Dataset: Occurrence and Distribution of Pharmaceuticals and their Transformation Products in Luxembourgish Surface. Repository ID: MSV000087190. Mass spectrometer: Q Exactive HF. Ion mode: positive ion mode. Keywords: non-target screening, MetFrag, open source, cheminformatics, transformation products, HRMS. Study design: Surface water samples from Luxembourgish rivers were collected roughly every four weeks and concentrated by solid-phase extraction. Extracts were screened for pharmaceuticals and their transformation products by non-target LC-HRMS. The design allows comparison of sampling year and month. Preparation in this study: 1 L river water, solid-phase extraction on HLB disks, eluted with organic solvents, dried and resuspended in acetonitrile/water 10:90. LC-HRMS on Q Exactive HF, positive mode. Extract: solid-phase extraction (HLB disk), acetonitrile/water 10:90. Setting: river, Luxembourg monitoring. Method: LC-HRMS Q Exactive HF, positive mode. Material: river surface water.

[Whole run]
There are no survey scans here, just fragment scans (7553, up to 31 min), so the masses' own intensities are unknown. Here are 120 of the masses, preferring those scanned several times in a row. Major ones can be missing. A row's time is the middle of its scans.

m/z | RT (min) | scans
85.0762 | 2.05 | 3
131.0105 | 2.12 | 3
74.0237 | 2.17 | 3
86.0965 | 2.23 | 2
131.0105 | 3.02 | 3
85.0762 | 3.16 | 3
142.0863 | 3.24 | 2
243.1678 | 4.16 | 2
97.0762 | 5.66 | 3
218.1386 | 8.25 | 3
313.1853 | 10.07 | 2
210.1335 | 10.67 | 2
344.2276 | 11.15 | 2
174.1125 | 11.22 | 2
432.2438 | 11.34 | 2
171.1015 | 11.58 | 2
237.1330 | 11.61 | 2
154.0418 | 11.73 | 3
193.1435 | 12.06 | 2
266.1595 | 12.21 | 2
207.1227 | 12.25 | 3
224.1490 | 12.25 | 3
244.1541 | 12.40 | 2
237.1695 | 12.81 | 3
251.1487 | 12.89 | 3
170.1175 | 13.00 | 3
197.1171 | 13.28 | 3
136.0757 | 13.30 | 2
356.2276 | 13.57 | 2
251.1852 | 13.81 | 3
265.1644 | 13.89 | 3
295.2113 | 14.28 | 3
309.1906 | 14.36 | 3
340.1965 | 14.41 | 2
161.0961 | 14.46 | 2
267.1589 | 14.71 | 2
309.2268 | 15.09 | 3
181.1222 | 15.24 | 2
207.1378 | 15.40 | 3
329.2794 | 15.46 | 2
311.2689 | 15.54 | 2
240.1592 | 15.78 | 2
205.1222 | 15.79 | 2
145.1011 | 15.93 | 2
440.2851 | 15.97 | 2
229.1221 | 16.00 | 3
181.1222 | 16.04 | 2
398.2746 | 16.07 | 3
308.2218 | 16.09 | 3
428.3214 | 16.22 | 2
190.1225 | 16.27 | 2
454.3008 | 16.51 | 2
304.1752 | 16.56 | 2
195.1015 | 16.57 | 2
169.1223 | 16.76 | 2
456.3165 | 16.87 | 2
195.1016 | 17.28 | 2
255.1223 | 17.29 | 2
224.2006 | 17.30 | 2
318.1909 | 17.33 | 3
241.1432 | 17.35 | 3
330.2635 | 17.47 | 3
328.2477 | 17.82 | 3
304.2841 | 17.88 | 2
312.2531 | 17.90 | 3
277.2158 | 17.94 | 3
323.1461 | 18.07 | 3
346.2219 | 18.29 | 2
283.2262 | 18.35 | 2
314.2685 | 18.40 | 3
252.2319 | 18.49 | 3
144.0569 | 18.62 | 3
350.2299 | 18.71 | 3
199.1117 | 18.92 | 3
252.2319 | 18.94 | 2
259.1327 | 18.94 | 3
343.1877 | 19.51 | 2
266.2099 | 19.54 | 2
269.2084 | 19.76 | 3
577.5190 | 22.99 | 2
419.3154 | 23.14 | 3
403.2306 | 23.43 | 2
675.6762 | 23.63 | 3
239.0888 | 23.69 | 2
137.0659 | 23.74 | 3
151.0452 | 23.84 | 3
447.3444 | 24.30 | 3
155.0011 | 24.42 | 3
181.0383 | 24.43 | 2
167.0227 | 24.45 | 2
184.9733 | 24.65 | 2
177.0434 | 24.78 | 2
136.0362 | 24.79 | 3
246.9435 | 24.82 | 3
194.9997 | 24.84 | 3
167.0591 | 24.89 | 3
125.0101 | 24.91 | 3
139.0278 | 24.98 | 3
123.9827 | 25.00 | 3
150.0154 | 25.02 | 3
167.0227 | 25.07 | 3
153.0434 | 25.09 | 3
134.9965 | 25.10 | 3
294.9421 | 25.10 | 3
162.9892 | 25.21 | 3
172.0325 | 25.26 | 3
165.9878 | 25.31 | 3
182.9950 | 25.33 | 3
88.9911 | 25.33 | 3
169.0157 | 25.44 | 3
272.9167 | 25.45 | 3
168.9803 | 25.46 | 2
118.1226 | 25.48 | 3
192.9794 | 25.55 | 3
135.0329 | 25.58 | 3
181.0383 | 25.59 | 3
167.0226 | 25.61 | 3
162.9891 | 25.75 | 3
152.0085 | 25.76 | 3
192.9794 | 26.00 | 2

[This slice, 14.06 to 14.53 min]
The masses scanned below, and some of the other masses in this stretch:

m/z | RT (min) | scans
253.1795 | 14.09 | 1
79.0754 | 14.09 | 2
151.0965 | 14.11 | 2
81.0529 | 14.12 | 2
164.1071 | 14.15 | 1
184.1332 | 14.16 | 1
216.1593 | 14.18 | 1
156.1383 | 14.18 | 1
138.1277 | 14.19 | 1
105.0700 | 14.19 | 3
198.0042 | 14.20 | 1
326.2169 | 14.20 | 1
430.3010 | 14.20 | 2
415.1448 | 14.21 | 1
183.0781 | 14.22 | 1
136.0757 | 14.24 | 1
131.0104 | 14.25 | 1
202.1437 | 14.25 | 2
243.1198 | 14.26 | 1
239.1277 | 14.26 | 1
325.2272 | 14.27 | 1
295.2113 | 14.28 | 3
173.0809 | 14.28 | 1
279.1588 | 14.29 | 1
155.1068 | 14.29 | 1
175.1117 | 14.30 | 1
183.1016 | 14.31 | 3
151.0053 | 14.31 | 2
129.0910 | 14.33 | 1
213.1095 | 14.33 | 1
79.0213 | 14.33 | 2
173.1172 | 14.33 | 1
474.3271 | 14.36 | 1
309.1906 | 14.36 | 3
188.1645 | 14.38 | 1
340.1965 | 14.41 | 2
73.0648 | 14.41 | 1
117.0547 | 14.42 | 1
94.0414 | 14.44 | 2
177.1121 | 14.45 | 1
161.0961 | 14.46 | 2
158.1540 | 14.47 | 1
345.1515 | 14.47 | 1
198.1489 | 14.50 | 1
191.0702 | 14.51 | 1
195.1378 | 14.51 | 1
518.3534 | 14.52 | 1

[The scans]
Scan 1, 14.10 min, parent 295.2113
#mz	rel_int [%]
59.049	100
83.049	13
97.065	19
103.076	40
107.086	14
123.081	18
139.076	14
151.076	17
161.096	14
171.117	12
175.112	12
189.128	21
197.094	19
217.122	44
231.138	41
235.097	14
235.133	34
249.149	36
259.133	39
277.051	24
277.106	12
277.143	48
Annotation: Tentative composition C14H31O6+.

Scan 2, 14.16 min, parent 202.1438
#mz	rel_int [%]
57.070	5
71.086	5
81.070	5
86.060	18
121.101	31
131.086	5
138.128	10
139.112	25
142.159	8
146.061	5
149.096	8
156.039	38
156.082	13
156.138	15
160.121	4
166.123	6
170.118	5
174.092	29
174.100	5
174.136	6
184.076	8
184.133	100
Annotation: Ion C10H20NO3+, likely [M+H]+ of C10H19NO3; structure open. Estimated probability 0.94.
Fragment ions:
- 57.070 C4H9+
- 71.086 C5H11+
- 81.070 C6H9+
- 86.060 C4H8NO+
- 121.101 C9H13+
- 131.086 C10H11+
- 138.128 C9H16N+ loss of CH2O2 + H2O
- 139.112 C9H15O+ loss of CH5NO2
- 149.096 C10H13O+ loss of 2 H2O + NH3
- 156.138 C9H18NO+ loss of CH2O2
- 166.123 C10H16NO+ loss of 2 H2O
- 170.118 C9H16NO2+ loss of CH4O
- 184.133 C10H18NO2+ loss of H2O

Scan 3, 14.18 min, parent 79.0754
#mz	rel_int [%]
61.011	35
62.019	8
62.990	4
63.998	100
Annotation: Tentative composition C3H11O2+. This ion alone may not settle the call.

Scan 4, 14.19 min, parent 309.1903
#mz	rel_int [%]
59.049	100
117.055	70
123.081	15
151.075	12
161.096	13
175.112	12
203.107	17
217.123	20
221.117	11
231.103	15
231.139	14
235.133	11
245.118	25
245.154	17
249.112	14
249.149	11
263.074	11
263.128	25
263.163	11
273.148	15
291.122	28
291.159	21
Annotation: Ion C14H29O7+, likely [M+H]+ of C14H28O7; structure open. This scan alone may not settle the call. Estimated probability 0.75.
Fragment ions:
- 59.049 C3H7O+
- 117.055 C5H9O3+
- 123.081 C8H11O+
- 151.075 C9H11O2+
- 161.096 C11H13O+
- 175.112 C12H15O+
- 221.117 C13H17O3+
Structure candidates for C14H28O7 [M+H]+, most likely first:
- 0.18 CC(CO)OCC(C)OCC(C)OCC(C)OCC(=O)O
- 0.05 CC(O)COC(C)COC(C)COC(C)COC(=O)CO (in silico)
- 0.77 something else

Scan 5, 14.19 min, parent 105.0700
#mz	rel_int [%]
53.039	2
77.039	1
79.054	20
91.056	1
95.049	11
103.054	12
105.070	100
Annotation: Composition C8H9+; not identified further.

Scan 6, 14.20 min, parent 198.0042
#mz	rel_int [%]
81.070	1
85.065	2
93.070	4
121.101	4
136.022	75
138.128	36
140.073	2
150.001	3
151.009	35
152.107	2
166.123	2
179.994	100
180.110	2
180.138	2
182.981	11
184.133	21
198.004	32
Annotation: Ion C8H8NOS2+, likely [M+H]+ of C8H7NOS2; structure open. Estimated probability 0.87. Class: Benzothiazoles.
Fragment ions:
- 136.022 C7H6NS+ loss of CH2OS
- 151.009 C7H5NOS+•
- 179.994 C8H6NS2+ loss of H2O
- 182.981 C7H5NOS2+•
- 198.004 precursor
Structure candidates for C8H7NOS2 [M+H]+, most likely first:
- 0.21 2-methylsulfinyl-1,3-benzothiazole, CS(=O)c1nc2ccccc2s1 (in silico)
- 0.79 something else

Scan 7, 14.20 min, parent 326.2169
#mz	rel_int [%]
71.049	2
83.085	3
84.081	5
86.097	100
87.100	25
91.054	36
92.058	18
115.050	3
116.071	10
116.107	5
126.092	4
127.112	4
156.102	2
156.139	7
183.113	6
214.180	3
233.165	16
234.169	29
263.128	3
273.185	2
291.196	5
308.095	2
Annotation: By mass alone: 156.139 C9H18NO+, 116.071 C5H10NO2+, 91.054 C7H7+, 86.097 C5H12N+. Possible markers: 91.054 (benzyl or tropylium), 86.097 (leucine or isoleucine immonium). Ranked ion formulas (unconfirmed): C14H32NO7+, score 0.09.

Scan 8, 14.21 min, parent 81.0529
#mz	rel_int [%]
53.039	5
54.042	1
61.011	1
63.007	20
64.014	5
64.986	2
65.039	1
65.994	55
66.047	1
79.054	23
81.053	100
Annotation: Tentative composition C5H6N+. What was isolated is the M+1 isotope of that ion.

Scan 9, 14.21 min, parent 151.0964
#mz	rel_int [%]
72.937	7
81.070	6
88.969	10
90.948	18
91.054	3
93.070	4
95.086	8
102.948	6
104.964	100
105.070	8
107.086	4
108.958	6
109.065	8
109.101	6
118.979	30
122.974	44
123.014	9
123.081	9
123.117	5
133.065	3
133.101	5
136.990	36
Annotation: Ion C6H15O4+, likely [M+H]+ of C6H14O4; structure open. Much of the strong signal is not assigned to this ion.

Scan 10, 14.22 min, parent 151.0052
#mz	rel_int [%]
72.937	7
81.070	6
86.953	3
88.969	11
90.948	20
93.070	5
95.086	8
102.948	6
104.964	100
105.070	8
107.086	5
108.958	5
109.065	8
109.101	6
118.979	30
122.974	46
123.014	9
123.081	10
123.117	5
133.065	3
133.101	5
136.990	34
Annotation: Reads as inorganic or metal-containing ion. Estimated probability 0.80.

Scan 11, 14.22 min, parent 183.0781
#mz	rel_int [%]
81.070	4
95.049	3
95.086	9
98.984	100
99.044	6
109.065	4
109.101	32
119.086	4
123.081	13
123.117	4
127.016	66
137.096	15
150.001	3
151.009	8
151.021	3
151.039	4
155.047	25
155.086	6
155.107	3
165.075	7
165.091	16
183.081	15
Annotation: Likely Triethyl phosphate, CCOP(=O)(OCC)OCC or a close isomer (C6H15O4P, [M+H]+). Estimated probability 0.74.
Fragment ions:
- 98.984 H4O4P+ loss of C6H12
- 127.016 C2H8O4P+ loss of C4H8
- 155.047 C4H12O4P+ loss of C2H4
Structure candidates for C6H15O4P [M+H]+, most likely first:
- 0.49 Triethyl phosphate, CCOP(=O)(OCC)OCC
- 0.51 something else

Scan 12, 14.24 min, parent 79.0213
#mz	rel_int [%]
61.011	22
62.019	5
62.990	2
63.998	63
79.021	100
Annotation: Best structure, with high confidence: Dimethyl sulfoxide, C[S+](C)[O-] (C2H6OS, [M+H]+). Estimated probability 0.90.
Fragment ions:
- 61.011 C2H5S+ loss of H2O
- 79.021 precursor
Structure candidates for C2H6OS [M+H]+, most likely first:
- 0.90 Dimethyl sulfoxide, C[S+](C)[O-]
- 0.10 something else

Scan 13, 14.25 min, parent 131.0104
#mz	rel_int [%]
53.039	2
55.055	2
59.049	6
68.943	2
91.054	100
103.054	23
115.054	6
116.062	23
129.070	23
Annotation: Unassigned.

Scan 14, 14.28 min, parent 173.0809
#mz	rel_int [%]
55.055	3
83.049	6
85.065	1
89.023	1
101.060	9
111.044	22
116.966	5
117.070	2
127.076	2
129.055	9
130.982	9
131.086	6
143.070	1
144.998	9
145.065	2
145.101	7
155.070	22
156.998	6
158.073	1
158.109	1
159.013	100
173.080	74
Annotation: Composition C8H13O4+; not identified further. Possibly formed in the source.

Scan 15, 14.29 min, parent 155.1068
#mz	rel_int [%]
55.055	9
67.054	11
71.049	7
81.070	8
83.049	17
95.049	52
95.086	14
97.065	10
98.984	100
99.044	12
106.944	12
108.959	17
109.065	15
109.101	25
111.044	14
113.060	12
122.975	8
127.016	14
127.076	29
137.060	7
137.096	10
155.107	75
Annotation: Ion C9H15O2+, likely [M+H]+ of C9H14O2; structure open. Estimated probability 0.93.
Fragment ions:
- 55.055 C4H7+
- 67.054 C5H7+ loss of C4H8O2
- 71.049 C4H7O+ loss of C5H8O
- 81.070 C6H9+ loss of C3H6O2
- 83.049 C5H7O+ loss of C4H8O
- 95.049 C6H7O+ loss of C3H8O
- 95.086 C7H11+ loss of C2H4O2
- 97.065 C6H9O+ loss of C3H6O
- 99.044 C5H7O2+ loss of C4H8
- 109.065 C7H9O+ loss of C2H6O
- 109.101 C8H13+ loss of CH2O2
- 111.044 C6H7O2+ loss of C3H8
- 113.060 C6H9O2+ loss of C3H6
- 127.076 C7H11O2+ loss of C2H4
- 137.096 C9H13O+ loss of H2O
- 155.107 precursor

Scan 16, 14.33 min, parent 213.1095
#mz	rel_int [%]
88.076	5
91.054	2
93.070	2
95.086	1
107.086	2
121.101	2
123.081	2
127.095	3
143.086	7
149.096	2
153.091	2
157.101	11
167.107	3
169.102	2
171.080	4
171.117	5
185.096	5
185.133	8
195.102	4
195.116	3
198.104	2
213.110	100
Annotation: By mass alone: 88.076 C4H10NO+.

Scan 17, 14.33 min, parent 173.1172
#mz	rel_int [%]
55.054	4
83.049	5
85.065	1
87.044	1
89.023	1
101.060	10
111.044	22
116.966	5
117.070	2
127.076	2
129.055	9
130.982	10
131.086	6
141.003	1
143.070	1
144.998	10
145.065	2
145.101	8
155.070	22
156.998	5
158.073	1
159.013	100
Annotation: Tentative composition C9H17O3+. This ion alone may not settle the call.

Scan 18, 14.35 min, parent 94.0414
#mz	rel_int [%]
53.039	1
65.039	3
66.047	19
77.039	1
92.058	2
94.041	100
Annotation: Mass differences fit CO to 66.047. By mass alone: 65.039 C5H5+.

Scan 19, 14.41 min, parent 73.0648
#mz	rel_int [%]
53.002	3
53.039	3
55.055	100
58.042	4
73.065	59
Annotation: Ion C4H9O+, likely [M+H]+ of C4H8O; structure open. Estimated probability 0.95. Class: Organooxygen compounds.
Fragment ions:
- 55.055 C4H7+ loss of H2O
- 73.065 precursor
Structure candidates for C4H8O [M+H]+, most likely first:
- 0.47 Butanone, CCC(C)=O
- 0.11 2-methylpropanal, CC(C)C=O
- 0.42 something else

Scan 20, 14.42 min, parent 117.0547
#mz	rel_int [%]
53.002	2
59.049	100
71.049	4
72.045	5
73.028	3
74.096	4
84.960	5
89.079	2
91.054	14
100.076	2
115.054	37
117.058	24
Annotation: Ion C5H9O3+, likely [M+H]+ of C5H8O3; structure open. Estimated probability 0.86.
Fragment ions:
- 59.049 C3H7O+ loss of C2H2O2

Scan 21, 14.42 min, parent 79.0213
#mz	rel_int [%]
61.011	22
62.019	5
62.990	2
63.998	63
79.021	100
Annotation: Best structure, with high confidence: Dimethyl sulfoxide, C[S+](C)[O-] (C2H6OS, [M+H]+). Estimated probability 0.90.
Fragment ions:
- 61.011 C2H5S+ loss of H2O
- 79.021 precursor
Structure candidates for C2H6OS [M+H]+, most likely first:
- 0.90 Dimethyl sulfoxide, C[S+](C)[O-]
- 0.10 something else

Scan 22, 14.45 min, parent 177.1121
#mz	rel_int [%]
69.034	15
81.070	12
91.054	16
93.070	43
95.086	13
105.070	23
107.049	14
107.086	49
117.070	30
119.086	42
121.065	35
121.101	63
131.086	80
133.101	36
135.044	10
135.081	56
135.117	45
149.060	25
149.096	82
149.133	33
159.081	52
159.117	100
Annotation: Tentative composition C8H17O4+.

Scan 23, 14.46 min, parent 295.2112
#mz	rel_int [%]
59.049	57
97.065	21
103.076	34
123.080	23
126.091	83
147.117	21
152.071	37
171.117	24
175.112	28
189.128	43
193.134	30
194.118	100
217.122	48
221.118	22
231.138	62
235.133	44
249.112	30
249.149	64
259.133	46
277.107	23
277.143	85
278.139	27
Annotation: Composition C14H31O6+; not identified further. This scan alone may not settle the call. Much of the strong signal is not assigned to this ion.

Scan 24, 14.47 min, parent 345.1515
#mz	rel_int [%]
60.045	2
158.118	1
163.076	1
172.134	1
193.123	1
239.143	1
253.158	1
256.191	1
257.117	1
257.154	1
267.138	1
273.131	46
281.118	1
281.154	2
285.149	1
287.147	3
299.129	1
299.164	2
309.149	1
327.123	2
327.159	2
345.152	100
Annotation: Reads as calcium adduct ion (CaC14H29N2O3S+). Estimated probability 0.54.

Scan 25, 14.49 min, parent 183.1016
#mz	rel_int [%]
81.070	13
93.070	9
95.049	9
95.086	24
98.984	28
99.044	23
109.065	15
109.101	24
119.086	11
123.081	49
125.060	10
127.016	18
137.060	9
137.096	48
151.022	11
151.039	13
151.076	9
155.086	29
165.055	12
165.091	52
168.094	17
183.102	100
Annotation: Ion C10H15O3+, likely [M+H]+ of C10H14O3; structure open. Estimated probability 0.80.
Fragment ions:
- 81.070 C6H9+
- 93.070 C7H9+ loss of C3H6O3
- 95.049 C6H7O+ loss of C4H8O2
- 95.086 C7H11+ loss of C3H4O3
- 99.044 C5H7O2+ loss of C5H8O
- 109.065 C7H9O+ loss of C3H6O2
- 109.101 C8H13+ loss of C2H2O3
- 119.086 C9H11+ loss of CH2O2 + H2O
- 123.081 C8H11O+ loss of C2H4O2
- 125.060 C7H9O2+ loss of C3H6O
- 137.060 C8H9O2+ loss of C2H6O
- 137.096 C9H13O+ loss of CH2O2
- 151.076 C9H11O2+ loss of CH4O
- 165.091 C10H13O2+ loss of H2O
- 183.102 precursor

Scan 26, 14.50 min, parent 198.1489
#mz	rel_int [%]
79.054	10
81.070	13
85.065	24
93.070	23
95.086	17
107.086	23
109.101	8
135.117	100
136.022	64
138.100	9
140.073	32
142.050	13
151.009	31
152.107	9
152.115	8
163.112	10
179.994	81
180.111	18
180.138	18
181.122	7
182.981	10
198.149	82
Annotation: Composition C11H20NO2+; not identified further.

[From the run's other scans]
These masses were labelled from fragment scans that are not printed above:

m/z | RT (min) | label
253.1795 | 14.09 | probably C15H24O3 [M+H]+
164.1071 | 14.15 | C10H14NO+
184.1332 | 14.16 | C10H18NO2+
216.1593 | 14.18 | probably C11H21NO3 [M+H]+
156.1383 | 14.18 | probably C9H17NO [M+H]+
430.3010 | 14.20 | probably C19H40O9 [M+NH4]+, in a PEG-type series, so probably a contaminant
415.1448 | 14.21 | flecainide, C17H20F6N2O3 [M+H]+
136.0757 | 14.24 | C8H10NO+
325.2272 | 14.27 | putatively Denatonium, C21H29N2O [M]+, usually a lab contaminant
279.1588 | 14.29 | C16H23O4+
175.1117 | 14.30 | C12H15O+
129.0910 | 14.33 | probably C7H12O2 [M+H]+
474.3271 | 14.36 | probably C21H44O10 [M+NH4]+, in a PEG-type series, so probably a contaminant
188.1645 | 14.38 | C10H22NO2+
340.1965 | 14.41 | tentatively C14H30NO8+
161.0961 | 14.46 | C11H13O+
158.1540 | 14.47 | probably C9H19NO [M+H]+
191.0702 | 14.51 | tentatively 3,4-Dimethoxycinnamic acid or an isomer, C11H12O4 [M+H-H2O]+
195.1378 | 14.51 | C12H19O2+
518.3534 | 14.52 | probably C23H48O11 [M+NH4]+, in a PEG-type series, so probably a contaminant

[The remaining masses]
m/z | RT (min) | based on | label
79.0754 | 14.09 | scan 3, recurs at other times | tentatively C3H11O2+ (perhaps background, or a peak's tail)
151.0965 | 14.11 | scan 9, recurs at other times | probably C6H14O4 [M+H]+ (the spectrum may be mixed) (perhaps background, or a peak's tail)
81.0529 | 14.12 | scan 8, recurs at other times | perhaps an isotope peak of C5H6N+ (perhaps background, or a peak's tail)
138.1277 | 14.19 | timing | probably [M+H-H2O]+ of the molecule that gives 156.1383 (C9H17NO)
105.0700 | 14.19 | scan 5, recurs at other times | probably C8H9+ (perhaps background, or a peak's tail)
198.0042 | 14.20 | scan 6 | probably C8H7NOS2 [M+H]+
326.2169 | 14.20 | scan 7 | unknown
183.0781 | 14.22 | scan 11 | likely Triethyl phosphate or an isomer, C6H15O4P [M+H]+, usually a lab contaminant
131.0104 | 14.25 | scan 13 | unknown
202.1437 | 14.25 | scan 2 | probably C10H19NO3 [M+H]+
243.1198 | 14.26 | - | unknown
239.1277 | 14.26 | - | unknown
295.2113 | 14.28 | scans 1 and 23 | tentatively C14H31O6+
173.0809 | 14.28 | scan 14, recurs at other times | probably C8H13O4+ (perhaps background, or a peak's tail)
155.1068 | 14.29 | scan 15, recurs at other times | probably C9H14O2 [M+H]+ (perhaps background, or a peak's tail)
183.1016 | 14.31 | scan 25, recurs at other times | probably C10H14O3 [M+H]+ (perhaps background, or a peak's tail)
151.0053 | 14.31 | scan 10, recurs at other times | probably an inorganic or metal-containing ion (perhaps background, or a peak's tail)
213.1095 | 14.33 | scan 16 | unknown
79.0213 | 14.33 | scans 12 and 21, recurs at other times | Dimethyl sulfoxide, C2H6OS [M+H]+, usually a lab contaminant (perhaps background, or a peak's tail)
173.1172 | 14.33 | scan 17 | tentatively C9H17O3+
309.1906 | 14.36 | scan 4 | probably C14H28O7 [M+H]+
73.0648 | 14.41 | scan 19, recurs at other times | probably C4H8O [M+H]+ (perhaps background, or a peak's tail)
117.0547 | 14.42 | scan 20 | probably C5H8O3 [M+H]+
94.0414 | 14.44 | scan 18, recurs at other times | unknown (perhaps background, or a peak's tail)
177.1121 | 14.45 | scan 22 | tentatively C8H17O4+
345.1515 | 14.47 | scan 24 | probably a calcium adduct ion
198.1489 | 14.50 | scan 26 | probably C11H20NO2+

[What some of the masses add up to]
- At 14.18 min, 2 masses probably come from one molecule, C9H17NO: 156.1383 [M+H]+ and 138.1277 [M+H-H2O]+.